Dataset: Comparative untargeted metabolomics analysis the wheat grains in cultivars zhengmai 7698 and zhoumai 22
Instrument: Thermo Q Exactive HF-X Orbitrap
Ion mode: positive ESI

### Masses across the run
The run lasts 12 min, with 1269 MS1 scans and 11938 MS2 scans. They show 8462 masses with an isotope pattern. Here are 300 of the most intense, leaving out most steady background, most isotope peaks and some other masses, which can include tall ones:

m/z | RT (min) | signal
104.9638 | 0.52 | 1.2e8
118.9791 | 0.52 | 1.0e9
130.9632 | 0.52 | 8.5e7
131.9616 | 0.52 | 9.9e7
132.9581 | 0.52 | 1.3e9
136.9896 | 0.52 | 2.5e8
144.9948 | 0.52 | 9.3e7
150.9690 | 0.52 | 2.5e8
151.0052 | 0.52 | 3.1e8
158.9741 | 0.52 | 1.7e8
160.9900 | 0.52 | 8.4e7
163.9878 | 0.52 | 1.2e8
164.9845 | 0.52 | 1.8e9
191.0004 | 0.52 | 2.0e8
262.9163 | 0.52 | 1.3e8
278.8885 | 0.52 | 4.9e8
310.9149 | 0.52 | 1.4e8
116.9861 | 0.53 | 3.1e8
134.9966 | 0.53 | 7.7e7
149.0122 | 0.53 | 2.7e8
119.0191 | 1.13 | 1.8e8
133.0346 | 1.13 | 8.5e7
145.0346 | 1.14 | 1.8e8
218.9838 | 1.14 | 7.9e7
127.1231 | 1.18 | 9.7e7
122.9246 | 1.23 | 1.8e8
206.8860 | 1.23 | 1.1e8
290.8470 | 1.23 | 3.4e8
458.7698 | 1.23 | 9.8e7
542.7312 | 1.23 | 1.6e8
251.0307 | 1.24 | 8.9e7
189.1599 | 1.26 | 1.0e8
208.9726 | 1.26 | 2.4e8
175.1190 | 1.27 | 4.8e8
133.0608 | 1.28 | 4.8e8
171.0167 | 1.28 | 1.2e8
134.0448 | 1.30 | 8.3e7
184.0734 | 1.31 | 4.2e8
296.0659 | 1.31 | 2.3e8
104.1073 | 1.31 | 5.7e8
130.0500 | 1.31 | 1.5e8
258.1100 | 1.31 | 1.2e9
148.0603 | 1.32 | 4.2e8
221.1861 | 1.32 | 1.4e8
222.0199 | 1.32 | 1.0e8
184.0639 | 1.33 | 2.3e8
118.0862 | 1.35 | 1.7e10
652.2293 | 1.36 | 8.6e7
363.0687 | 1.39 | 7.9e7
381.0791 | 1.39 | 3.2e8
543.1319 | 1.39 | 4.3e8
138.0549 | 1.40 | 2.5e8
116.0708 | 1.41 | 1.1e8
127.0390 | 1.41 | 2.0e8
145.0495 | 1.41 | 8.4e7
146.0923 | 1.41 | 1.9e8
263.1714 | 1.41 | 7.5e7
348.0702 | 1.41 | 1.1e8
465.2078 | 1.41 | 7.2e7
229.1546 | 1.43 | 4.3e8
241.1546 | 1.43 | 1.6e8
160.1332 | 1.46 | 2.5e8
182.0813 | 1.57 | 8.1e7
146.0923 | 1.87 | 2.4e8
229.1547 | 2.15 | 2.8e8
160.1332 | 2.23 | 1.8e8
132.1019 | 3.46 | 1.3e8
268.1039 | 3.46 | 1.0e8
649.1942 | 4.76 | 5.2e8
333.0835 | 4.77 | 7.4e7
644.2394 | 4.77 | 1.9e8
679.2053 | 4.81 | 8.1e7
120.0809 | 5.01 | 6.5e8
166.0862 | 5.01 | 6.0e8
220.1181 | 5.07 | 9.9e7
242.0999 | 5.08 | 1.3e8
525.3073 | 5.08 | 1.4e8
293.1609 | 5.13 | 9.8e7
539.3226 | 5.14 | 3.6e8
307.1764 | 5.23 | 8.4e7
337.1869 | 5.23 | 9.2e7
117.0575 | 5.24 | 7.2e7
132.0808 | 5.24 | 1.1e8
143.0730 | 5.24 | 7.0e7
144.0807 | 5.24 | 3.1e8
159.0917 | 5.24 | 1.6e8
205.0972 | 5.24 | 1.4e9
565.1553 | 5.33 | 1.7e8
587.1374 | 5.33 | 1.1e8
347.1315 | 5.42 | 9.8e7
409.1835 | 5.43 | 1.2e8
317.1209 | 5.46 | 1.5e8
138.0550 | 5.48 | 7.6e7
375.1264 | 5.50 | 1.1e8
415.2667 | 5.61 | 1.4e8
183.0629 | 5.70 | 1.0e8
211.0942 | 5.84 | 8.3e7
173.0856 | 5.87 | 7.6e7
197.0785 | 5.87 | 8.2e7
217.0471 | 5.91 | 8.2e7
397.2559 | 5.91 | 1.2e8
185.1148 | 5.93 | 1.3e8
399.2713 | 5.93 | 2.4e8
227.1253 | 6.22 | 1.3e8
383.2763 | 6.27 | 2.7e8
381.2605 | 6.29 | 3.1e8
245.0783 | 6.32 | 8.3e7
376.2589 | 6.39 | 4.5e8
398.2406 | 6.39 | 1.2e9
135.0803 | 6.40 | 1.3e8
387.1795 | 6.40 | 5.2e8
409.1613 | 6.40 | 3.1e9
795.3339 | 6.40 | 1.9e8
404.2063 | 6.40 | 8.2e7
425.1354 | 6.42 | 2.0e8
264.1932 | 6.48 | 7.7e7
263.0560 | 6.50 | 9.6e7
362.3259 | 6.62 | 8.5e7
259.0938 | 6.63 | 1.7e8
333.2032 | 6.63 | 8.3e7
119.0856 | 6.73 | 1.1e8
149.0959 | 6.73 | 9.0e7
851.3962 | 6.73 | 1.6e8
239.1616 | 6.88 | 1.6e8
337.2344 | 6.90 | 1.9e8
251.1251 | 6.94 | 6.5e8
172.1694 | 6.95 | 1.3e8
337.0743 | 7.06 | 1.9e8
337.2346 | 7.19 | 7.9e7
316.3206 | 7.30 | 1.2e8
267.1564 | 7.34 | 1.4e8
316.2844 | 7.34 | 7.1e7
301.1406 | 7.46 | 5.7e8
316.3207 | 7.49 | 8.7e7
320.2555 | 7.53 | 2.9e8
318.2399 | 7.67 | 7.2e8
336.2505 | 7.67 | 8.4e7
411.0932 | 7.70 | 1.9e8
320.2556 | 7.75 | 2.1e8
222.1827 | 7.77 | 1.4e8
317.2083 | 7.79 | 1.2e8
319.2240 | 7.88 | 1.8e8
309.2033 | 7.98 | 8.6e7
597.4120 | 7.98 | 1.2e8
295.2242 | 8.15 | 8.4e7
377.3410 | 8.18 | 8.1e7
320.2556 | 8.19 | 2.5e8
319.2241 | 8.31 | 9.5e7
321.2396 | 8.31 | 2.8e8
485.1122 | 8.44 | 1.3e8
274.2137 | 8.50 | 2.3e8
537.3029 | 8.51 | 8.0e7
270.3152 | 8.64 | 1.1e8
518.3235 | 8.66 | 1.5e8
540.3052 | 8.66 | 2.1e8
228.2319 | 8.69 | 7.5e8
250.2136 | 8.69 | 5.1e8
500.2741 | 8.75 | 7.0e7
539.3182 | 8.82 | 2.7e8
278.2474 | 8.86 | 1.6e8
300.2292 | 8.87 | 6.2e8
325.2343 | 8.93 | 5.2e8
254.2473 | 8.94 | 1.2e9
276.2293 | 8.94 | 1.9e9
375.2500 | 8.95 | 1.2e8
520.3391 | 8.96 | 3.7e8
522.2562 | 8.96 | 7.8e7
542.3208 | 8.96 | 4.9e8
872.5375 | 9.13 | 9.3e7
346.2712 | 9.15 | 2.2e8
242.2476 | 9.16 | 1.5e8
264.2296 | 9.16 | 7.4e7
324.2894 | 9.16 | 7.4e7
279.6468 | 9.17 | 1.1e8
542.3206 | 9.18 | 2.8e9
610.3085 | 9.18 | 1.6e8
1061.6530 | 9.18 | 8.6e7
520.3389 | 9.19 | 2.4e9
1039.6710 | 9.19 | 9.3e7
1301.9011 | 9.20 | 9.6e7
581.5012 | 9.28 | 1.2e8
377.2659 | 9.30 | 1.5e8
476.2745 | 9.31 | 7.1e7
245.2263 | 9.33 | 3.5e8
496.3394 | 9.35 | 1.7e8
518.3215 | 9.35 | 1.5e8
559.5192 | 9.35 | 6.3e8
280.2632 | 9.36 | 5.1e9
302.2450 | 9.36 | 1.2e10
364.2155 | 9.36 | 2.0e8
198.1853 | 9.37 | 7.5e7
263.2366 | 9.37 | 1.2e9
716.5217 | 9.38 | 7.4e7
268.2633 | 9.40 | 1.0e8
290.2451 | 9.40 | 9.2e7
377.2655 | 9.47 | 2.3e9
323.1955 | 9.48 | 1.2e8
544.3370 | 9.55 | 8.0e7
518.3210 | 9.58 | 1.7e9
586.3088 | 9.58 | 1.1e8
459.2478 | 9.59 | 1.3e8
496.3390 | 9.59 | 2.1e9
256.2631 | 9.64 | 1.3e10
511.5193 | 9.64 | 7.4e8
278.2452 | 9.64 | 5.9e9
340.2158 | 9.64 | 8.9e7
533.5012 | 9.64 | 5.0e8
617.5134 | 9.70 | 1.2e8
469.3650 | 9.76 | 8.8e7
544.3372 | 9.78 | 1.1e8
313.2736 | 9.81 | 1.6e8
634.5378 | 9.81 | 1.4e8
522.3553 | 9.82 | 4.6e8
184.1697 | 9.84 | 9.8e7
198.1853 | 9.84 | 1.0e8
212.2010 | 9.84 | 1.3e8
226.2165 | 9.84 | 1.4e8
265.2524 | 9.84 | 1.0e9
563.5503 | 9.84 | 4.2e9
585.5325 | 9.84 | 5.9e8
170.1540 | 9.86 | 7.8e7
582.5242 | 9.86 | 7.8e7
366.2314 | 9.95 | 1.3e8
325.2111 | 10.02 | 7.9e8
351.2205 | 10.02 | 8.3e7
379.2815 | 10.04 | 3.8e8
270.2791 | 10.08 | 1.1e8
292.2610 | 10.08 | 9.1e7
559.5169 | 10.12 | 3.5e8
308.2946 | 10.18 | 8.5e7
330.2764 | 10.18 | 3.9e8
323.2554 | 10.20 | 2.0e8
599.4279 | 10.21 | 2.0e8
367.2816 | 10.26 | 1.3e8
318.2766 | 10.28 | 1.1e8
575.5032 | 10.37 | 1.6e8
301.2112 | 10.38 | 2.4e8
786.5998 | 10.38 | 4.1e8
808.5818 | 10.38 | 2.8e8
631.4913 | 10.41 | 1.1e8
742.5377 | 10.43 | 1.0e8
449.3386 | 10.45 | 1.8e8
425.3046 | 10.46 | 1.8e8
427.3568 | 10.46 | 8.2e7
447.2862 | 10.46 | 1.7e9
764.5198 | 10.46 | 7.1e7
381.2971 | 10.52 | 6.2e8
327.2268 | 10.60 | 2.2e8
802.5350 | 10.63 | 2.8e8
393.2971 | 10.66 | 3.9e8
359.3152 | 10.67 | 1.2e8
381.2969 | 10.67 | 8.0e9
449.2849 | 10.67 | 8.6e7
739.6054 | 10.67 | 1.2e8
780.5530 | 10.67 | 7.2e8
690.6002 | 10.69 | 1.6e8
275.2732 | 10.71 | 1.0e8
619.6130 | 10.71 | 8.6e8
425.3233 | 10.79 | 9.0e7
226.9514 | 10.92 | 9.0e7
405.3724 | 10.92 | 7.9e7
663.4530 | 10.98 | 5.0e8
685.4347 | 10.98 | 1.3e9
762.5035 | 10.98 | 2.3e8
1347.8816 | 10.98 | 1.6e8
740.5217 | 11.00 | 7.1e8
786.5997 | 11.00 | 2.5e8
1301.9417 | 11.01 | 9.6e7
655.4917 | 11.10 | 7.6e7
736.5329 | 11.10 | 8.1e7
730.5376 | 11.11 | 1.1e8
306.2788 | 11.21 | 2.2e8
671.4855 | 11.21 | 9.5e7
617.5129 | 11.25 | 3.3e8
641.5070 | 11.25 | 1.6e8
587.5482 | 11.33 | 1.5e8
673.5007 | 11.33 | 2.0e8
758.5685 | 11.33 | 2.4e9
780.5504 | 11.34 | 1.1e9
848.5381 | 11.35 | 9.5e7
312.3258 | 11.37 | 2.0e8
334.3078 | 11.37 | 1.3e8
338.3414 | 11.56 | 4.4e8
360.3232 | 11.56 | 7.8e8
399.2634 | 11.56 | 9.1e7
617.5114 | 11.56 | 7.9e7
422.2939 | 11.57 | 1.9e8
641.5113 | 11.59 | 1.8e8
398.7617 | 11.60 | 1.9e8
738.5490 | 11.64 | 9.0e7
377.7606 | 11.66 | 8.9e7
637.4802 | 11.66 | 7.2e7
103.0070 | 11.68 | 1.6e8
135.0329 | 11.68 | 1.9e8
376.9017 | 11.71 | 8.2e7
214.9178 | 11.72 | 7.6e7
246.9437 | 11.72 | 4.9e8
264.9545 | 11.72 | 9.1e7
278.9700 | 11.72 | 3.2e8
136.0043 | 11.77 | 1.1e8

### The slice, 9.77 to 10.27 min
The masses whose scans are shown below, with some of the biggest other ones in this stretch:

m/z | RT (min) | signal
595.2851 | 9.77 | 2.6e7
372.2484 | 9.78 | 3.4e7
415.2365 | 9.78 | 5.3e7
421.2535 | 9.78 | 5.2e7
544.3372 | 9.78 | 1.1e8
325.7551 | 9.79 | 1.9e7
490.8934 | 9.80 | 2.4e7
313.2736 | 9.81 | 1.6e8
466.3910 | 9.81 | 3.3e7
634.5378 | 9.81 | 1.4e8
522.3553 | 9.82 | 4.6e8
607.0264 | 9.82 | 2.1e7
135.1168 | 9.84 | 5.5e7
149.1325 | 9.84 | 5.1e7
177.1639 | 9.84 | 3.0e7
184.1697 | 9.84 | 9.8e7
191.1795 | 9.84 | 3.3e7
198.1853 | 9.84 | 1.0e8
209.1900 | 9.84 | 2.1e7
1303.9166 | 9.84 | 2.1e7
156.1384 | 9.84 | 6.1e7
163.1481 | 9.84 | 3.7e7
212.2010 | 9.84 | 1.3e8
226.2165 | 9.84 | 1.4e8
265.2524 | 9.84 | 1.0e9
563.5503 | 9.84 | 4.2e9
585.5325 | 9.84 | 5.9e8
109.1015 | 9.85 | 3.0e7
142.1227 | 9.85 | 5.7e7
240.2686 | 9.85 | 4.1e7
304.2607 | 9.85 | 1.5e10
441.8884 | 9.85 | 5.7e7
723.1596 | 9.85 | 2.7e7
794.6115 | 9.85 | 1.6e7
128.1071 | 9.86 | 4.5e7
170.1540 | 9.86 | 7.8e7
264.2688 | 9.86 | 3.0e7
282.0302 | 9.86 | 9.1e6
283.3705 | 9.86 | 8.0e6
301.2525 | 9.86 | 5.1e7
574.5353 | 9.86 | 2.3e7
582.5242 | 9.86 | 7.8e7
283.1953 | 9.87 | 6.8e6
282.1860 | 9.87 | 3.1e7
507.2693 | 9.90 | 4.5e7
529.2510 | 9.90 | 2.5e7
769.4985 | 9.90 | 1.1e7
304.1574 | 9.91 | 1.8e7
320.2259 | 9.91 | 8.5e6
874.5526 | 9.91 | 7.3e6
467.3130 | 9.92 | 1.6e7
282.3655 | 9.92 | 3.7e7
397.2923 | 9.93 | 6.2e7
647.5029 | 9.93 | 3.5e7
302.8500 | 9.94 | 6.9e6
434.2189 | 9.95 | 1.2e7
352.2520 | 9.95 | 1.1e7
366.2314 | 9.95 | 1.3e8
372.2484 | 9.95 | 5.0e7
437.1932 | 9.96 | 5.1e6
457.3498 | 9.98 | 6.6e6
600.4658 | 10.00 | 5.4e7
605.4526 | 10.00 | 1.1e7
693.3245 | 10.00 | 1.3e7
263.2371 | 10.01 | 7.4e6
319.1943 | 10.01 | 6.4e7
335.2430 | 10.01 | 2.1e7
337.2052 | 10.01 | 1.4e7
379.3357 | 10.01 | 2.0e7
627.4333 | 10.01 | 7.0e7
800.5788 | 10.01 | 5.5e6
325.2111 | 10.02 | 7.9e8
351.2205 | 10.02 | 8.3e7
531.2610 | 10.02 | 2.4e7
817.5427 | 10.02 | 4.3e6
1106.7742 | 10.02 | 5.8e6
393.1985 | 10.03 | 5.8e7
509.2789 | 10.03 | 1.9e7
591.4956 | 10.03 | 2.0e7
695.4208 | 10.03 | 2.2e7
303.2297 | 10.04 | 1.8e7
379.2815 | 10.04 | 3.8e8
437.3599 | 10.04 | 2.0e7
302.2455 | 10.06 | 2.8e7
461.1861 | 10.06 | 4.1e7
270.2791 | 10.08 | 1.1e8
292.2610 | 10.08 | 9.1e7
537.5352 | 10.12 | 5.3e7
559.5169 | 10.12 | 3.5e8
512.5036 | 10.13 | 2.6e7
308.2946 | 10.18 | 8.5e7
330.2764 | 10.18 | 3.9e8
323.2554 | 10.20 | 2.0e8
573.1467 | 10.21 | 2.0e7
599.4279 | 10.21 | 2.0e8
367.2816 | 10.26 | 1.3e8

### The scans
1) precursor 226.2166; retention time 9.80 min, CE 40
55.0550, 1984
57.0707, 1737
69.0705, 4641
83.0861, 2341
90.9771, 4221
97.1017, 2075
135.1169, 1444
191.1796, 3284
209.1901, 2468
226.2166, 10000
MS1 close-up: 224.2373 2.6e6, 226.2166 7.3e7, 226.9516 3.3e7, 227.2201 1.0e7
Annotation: A weak lead: FA 14:1 amide, C14H27NO, [M+H]+.
Peak formulas, by exact mass:
m/z 226.2166 C14H28NO+ (precursor)
m/z 209.1901 C14H25O+
m/z 191.1796 C14H23+
m/z 97.1017 C7H13+
m/z 83.0861 C6H11+
m/z 69.0705 C5H9+
m/z 57.0707 C4H9+
m/z 55.0550 C4H7+

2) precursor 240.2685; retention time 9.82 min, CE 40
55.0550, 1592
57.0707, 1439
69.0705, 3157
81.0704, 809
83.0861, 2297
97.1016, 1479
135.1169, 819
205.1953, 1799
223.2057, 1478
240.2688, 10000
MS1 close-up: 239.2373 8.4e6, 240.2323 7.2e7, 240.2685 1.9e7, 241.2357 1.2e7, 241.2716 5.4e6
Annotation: Likely formula C16H33N ([M+H]+, ion C16H34N+). The spectrum may be mixed.
Peak formulas, by exact mass:
m/z 240.2688 C16H34N+ (precursor)
m/z 97.1016 C7H13+
m/z 83.0861 C6H11+
m/z 81.0704 C6H9+
m/z 69.0705 C5H9+
m/z 57.0707 C4H9+
m/z 55.0550 C4H7+

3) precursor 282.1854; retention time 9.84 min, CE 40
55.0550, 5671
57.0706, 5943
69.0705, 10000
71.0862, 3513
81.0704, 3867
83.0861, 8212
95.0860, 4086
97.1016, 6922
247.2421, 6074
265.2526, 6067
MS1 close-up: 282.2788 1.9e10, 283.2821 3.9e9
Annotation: Formula candidates: C19H24NO+, score 0.82. If right, neutral C19H23NO, [M+H]+. Assuming C19H24NO+: assigned product ions: 97.1016 C7H13+, 95.0860 C7H11+, 83.0861 C6H11+, 81.0704 C6H9+, 71.0862 C5H11+, 69.0705 C5H9+, 57.0706 C4H9+, 55.0550 C4H7+. The spectrum may be mixed.

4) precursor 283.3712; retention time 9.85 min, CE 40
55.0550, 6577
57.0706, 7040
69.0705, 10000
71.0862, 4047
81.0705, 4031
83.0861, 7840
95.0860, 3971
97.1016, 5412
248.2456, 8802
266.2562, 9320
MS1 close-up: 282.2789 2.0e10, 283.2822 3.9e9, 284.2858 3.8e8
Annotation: Fragments with one fitting formula: 83.0861 C6H11+, 81.0705 C6H9+, 71.0862 C5H11+, 69.0705 C5H9+, 57.0706 C4H9+, 55.0550 C4H7+. The spectrum may be mixed.

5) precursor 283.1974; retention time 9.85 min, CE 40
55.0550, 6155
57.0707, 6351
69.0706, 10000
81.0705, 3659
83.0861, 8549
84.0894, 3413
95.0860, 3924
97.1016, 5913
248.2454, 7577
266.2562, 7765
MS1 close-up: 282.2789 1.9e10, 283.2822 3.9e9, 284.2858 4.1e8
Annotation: Fragments with one fitting formula: 83.0861 C6H11+, 81.0705 C6H9+, 69.0706 C5H9+, 57.0707 C4H9+, 55.0550 C4H7+. The spectrum may be mixed.

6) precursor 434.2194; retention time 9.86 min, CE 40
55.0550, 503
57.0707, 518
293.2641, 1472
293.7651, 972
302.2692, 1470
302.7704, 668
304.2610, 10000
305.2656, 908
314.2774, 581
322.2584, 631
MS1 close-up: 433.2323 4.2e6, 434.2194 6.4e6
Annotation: Fragments with one fitting formula: 57.0707 C4H9+, 55.0550 C4H7+.

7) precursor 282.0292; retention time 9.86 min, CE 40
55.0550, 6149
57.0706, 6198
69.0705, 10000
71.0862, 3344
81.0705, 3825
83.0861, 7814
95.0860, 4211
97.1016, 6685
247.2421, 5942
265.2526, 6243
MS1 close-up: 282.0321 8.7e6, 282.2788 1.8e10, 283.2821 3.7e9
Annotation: Fragments with one fitting formula: 81.0705 C6H9+, 71.0862 C5H11+, 69.0705 C5H9+, 57.0706 C4H9+, 55.0550 C4H7+. The spectrum may be mixed.

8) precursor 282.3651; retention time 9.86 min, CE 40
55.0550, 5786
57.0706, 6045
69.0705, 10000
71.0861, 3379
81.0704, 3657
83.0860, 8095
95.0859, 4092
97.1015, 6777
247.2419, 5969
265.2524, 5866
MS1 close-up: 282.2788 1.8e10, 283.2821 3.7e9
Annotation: Fragments with one fitting formula: 81.0704 C6H9+, 71.0861 C5H11+, 69.0705 C5H9+, 57.0706 C4H9+, 55.0550 C4H7+. The spectrum may be mixed.

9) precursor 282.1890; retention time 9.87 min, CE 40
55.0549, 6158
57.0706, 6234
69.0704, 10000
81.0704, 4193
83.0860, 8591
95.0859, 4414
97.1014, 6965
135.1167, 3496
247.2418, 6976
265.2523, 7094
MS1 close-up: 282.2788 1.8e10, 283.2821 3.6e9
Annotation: Fragments with one fitting formula: 135.1167 C10H15+, 97.1014 C7H13+, 95.0859 C7H11+, 83.0860 C6H11+, 81.0704 C6H9+, 69.0704 C5H9+, 57.0706 C4H9+, 55.0549 C4H7+. The spectrum may be mixed.

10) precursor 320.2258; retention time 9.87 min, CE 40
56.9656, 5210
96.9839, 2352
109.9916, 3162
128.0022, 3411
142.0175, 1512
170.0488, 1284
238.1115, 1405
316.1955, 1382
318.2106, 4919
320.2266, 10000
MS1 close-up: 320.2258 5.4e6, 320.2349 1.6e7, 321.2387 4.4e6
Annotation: Probably not a sample metabolite as such: calcium adduct ion, CaC18H34NO+. The spectrum may be mixed.

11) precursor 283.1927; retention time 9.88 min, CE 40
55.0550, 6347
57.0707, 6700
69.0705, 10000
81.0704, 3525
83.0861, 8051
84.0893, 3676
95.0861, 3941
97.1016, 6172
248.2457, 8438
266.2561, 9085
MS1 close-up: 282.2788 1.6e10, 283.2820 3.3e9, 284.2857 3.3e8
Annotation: Fragments with one fitting formula: 97.1016 C7H13+, 95.0861 C7H11+, 83.0861 C6H11+, 81.0704 C6H9+, 69.0705 C5H9+, 57.0707 C4H9+, 55.0550 C4H7+. The spectrum may be mixed.

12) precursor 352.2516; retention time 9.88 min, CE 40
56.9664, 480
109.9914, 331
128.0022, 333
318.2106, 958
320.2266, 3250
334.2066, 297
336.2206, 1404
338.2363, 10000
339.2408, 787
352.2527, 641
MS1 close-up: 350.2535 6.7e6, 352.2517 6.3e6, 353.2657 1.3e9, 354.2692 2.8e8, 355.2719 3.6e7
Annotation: Neutral losses: CH4O to 320.2266. Formula candidates: C17H38NO4S+, score 0.76. Assuming C17H38NO4S+: assigned ions: 338.2363 C16H36NO4S+, 336.2206 C16H34NO4S+, 320.2266 C16H34NO3S+, 318.2106 C16H32NO3S+.

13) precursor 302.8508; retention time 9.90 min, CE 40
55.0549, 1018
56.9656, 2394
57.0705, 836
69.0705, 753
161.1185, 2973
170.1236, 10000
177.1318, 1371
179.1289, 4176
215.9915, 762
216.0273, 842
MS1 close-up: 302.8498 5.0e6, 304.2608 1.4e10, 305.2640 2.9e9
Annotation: Fragments with one fitting formula: 69.0705 C5H9+, 57.0705 C4H9+, 55.0549 C4H7+. The spectrum may be mixed.

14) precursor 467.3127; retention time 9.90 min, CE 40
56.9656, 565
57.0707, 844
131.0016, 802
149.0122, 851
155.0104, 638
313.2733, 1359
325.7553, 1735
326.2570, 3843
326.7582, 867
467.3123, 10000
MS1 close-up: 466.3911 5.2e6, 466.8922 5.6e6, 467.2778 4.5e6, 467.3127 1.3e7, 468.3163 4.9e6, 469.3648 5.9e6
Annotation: Fragments with one fitting formula: 57.0707 C4H9+.

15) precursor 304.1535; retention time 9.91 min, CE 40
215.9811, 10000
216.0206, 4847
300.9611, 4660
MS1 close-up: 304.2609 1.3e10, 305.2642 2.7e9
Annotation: Ion formula probably C17H22NO4+.

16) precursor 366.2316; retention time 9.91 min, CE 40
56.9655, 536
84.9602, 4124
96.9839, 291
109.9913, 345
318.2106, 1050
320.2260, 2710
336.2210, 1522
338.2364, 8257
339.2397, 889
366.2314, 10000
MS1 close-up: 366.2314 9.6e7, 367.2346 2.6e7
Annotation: Neutral losses: CO to 338.2364, CH2O to 336.2210, CH2O2 to 320.2260.

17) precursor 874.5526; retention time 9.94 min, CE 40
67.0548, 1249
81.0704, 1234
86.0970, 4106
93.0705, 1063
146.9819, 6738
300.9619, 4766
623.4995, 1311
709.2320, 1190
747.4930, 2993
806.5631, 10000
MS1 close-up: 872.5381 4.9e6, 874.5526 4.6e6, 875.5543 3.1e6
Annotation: Fragments with one fitting formula: 93.0705 C7H9+, 86.0970 C5H12N+, 81.0704 C6H9+, 67.0548 C5H7+.

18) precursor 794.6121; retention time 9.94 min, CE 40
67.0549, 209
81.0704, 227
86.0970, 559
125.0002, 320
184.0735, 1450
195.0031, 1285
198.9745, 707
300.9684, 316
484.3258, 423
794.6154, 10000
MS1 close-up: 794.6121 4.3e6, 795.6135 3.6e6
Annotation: Fragments with one fitting formula: 86.0970 C5H12N+, 81.0704 C6H9+, 67.0549 C5H7+.

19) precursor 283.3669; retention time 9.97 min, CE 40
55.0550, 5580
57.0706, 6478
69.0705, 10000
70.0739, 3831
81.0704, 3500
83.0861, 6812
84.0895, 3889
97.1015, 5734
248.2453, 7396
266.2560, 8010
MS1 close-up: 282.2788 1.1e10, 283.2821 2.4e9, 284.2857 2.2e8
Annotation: Fragments with one fitting formula: 83.0861 C6H11+, 81.0704 C6H9+, 69.0705 C5H9+, 57.0706 C4H9+, 55.0550 C4H7+. The spectrum may be mixed.

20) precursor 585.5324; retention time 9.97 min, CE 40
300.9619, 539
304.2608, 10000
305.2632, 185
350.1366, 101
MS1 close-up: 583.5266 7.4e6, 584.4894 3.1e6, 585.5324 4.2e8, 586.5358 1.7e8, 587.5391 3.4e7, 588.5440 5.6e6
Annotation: Ion formula probably C36H70N2NaO2+.
Peak formulas, by exact mass:
m/z 304.2608 C18H35NNaO+

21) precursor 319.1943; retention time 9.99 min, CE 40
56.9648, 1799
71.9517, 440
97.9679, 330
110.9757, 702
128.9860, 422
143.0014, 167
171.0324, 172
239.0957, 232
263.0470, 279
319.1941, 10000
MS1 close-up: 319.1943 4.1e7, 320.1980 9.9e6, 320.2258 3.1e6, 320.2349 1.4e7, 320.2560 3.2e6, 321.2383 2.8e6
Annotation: Probably not a sample metabolite as such: calcium adduct ion, CaC18H31O2+.

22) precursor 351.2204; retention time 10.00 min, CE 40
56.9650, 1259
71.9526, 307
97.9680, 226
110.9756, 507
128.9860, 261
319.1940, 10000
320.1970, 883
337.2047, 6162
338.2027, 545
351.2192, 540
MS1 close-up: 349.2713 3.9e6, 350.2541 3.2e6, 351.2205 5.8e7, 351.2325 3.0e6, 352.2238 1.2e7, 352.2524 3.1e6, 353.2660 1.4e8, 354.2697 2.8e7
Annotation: Neutral losses: CH4O to 319.1940. Formula candidates: C17H35O5S+, score 0.62. If right, neutral C17H34O5S, [M+H]+. Assuming C17H35O5S+: fragment formulas: 337.2047 C16H33O5S+, 319.1940 C16H31O4S+, 110.9756 CH3O4S+.

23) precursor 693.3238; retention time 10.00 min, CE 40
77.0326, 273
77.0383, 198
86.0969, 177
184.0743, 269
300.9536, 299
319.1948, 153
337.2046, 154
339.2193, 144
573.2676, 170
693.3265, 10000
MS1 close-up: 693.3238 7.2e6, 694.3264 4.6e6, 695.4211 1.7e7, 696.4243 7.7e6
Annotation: Fragments with one fitting formula: 86.0969 C5H12N+, 77.0383 C6H5+.

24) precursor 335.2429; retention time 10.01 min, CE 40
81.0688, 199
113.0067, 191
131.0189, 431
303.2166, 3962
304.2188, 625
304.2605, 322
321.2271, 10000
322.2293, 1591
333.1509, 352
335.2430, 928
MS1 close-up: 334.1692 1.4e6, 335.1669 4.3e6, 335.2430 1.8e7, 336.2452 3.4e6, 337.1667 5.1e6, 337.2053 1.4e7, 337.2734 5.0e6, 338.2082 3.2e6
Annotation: Neutral losses: CH4O to 303.2166. Formula candidates: C17H35O6+, score 0.69. If right, neutral C17H34O6, [M+H]+. Assuming C17H35O6+: assigned product ions: 321.2271 C16H33O6+, 303.2166 C16H31O5+.

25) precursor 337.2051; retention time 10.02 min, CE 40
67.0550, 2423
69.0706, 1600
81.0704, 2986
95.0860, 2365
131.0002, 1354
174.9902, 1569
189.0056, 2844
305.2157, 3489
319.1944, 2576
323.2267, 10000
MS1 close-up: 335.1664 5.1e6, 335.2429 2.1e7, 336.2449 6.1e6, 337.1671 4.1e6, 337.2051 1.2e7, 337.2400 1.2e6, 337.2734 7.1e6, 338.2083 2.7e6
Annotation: Probably not a sample metabolite as such: calcium adduct ion, CaC15H36NO2Cl+. The spectrum may be mixed.

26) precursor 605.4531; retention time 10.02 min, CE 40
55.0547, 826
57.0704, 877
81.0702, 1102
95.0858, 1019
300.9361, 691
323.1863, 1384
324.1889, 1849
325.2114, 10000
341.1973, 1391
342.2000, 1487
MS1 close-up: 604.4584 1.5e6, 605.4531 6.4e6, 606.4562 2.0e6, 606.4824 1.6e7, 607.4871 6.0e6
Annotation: Fragments with one fitting formula: 95.0858 C7H11+, 81.0702 C6H9+, 57.0704 C4H9+, 55.0547 C4H7+. Formula candidates: C35H61N2O6+, score 0.31.

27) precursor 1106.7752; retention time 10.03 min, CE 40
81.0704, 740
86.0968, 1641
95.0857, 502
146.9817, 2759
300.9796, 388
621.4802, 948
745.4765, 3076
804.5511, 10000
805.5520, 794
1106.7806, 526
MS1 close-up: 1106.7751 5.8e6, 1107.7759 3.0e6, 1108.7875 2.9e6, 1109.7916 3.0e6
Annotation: Fragments with one fitting formula: 95.0857 C7H11+, 86.0968 C5H12N+, 81.0704 C6H9+.

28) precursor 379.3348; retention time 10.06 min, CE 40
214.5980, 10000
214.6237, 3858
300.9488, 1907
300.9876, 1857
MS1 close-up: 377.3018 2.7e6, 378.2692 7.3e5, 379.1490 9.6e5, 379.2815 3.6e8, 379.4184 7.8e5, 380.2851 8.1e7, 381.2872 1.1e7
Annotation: The ion is C28H43+. This scan alone may not settle the call. The spectrum may be mixed.

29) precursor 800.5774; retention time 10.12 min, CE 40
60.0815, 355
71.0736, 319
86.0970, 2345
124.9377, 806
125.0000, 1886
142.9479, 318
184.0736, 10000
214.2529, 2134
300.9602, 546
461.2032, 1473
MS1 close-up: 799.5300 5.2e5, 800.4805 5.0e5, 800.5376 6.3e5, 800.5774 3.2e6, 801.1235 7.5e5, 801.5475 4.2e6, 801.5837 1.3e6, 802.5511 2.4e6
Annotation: Ion formula probably C44H83NO9P+.
Peak formulas, by exact mass:
m/z 214.2529 C14H32N+
m/z 184.0736 C5H15NO4P+
m/z 125.0000 C2H6O4P+
m/z 86.0970 C5H12N+

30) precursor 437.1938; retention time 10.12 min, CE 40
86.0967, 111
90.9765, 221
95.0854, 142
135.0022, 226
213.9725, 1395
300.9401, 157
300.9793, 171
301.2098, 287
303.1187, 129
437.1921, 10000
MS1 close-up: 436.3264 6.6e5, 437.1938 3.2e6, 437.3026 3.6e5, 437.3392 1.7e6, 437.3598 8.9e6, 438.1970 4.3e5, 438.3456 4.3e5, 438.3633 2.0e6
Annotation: Fragments with one fitting formula: 95.0854 C7H11+, 86.0967 C5H12N+. The spectrum may be mixed.

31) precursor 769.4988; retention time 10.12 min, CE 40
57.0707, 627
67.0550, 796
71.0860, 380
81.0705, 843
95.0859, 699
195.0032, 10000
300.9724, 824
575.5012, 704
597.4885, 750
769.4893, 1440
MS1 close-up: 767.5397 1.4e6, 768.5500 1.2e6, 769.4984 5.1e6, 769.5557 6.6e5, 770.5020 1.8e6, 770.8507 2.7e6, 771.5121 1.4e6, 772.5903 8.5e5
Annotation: Likely formula C40H75O10P ([M+Na]+, ion C40H75NaO10P+).
Peak formulas, by exact mass:
m/z 575.5012 C35H68NaO4+
m/z 195.0032 C3H9NaO6P+
m/z 95.0859 C7H11+
m/z 81.0705 C6H9+
m/z 67.0550 C5H7+
m/z 57.0707 C4H9+

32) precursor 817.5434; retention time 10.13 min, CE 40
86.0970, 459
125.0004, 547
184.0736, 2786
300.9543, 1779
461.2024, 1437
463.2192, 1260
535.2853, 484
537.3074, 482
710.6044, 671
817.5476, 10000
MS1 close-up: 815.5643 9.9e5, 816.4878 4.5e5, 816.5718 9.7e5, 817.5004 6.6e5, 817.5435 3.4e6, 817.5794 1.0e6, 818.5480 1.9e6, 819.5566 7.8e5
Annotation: Fragments with one fitting formula: 86.0970 C5H12N+.

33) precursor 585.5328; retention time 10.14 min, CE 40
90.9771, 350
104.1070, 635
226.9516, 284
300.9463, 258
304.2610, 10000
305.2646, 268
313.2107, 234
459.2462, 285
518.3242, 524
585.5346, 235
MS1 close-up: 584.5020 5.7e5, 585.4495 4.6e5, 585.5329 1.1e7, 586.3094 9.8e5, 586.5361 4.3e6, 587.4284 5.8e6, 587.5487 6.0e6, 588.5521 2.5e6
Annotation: The ion is C36H70N2NaO2+. This ion alone may not settle the call.
Peak formulas, by exact mass:
m/z 585.5346 C36H70N2NaO2+ (precursor)
m/z 304.2610 C18H35NNaO+
m/z 104.1070 C5H14NO+

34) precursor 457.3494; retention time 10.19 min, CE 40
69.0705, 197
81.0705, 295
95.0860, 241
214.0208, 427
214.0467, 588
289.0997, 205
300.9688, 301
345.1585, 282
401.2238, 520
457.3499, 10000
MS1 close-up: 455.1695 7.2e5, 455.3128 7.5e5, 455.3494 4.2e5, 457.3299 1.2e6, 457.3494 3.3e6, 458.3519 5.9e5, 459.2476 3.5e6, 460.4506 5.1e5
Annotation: Fragments with one fitting formula: 95.0860 C7H11+, 81.0705 C6H9+, 69.0705 C5H9+.

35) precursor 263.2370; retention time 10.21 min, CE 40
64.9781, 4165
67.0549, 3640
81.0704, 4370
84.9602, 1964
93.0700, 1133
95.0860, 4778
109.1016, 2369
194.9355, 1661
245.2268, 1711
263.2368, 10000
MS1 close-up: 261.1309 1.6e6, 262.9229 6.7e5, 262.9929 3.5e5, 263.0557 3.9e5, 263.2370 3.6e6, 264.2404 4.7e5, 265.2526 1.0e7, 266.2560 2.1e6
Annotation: The ion is C18H31O+.
Peak formulas, by exact mass:
m/z 263.2368 C18H31O+ (precursor)
m/z 245.2268 C18H29+
m/z 109.1016 C8H13+
m/z 95.0860 C7H11+
m/z 93.0700 C7H9+
m/z 81.0704 C6H9+
m/z 67.0549 C5H7+

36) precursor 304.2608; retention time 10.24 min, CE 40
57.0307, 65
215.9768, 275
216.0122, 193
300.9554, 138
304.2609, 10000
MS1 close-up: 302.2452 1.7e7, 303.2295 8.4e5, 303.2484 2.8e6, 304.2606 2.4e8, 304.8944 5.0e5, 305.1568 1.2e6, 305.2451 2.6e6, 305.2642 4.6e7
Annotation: Ion formula probably C18H35NNaO+. Possibly formed in the source.

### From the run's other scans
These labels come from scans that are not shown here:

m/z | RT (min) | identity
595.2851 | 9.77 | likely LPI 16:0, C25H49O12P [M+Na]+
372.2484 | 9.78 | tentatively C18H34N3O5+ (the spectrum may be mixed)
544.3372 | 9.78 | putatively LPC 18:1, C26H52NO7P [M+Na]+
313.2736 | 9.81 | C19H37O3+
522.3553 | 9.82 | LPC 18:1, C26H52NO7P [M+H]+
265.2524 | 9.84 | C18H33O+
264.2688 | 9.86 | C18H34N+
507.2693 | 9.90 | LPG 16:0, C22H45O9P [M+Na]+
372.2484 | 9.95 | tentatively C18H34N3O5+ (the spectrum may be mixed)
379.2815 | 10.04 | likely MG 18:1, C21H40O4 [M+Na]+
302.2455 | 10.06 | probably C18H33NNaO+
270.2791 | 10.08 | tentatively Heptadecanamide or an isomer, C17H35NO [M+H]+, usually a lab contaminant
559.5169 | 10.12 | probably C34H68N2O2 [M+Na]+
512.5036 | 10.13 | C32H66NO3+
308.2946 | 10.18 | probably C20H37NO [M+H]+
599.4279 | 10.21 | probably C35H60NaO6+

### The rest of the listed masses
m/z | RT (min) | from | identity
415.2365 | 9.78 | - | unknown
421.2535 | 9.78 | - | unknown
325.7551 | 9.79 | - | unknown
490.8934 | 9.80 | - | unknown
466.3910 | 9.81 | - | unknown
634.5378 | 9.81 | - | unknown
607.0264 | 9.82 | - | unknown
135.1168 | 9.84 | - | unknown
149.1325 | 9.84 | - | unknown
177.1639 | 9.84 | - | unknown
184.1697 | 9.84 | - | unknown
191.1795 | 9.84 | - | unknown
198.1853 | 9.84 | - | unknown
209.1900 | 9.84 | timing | probably [M+H-NH3]+ of the molecule that gives 226.2165 (tentatively FA 14:1 amide)
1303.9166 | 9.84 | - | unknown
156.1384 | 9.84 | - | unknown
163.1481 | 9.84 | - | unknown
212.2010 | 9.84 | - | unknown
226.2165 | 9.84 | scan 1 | tentatively FA 14:1 amide, C14H27NO [M+H]+
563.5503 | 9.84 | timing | probably [2M+H]+ of the molecule that gives 304.2607 (tentatively C18H35NO)
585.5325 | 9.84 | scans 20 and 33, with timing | probably [2M+Na]+ of the molecule that gives 304.2607 (tentatively C18H35NO)
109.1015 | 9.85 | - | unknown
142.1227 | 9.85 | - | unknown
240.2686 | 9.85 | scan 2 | probably C16H33N [M+H]+ (the spectrum may be mixed)
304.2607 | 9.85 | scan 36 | tentatively C18H35NNaO+, which with 563.5503 and 585.5325 fits [M+Na]+ of C18H35NO
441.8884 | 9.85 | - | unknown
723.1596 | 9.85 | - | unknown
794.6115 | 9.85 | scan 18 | unknown
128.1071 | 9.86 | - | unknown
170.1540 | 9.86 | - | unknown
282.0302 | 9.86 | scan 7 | unknown
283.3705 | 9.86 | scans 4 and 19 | unknown
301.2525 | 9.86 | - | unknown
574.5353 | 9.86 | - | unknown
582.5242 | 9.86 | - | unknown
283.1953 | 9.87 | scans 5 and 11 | unknown
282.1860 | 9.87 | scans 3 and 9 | unknown
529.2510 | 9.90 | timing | probably [M+2Na-H]+ of the molecule that gives 507.2693 (LPG 16:0)
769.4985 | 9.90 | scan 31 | probably C40H75O10P [M+Na]+
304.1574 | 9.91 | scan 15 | tentatively C17H22NO4+
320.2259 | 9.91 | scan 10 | probably a calcium adduct ion
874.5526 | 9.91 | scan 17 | unknown
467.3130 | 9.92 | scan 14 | unknown
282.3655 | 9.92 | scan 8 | unknown
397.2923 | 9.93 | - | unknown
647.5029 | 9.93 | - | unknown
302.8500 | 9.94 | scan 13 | unknown
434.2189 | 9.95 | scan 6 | unknown
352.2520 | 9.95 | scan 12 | unknown
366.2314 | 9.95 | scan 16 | unknown
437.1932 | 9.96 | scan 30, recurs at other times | unknown (perhaps background, or a peak's tail)
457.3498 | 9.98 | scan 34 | unknown
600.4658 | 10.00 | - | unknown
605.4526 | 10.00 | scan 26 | unknown
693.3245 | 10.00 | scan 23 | unknown
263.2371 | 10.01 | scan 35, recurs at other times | C18H31O+ (perhaps background, or a peak's tail)
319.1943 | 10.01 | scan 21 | probably a calcium adduct ion
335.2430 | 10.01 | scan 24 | unknown
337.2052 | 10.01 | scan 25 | probably a calcium adduct ion
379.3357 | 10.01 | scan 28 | probably C28H43+ (the spectrum may be mixed)
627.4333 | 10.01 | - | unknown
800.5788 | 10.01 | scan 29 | tentatively C44H83NO9P+
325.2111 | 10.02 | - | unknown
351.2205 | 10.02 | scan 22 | unknown
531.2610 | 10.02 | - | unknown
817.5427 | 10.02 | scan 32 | unknown
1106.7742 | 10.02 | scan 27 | unknown
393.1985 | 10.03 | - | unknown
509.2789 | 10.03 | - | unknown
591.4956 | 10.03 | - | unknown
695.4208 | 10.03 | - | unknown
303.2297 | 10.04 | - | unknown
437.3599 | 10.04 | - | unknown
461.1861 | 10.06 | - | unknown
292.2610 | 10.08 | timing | probably [M+Na]+ of the molecule that gives 270.2791 (tentatively Heptadecanamide or an isomer), usually a lab contaminant
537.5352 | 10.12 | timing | probably [M+H]+ of the molecule that gives 559.5169 (C34H68N2O2)
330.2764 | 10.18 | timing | probably [M+Na]+ of the molecule that gives 308.2946 (C20H37NO)
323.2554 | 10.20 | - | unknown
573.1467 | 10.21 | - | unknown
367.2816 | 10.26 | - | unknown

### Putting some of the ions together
- At 9.84 min, 2 masses probably come from one molecule, tentatively FA 14:1 amide (C14H27NO): 226.2165 [M+H]+ and 209.1900 [M+H-NH3]+.
- At 9.85 min, 3 masses probably come from one molecule, C18H35NO: 304.2607 [M+Na]+, 563.5503 [2M+H]+ and 585.5325 [2M+Na]+.
- At 9.90 min, 2 masses probably come from one molecule, LPG 16:0 (C22H45O9P): 507.2693 [M+Na]+ and 529.2510 [M+2Na-H]+.
- At 10.08 min, 2 masses probably come from one molecule, tentatively Heptadecanamide or an isomer (C17H35NO), usually a lab contaminant: 270.2791 [M+H]+ and 292.2610 [M+Na]+.
- At 10.12 min, 2 masses probably come from one molecule, C34H68N2O2: 559.5169 [M+Na]+ and 537.5352 [M+H]+.
- At 10.18 min, 2 masses probably come from one molecule, C20H37NO: 308.2946 [M+H]+ and 330.2764 [M+Na]+.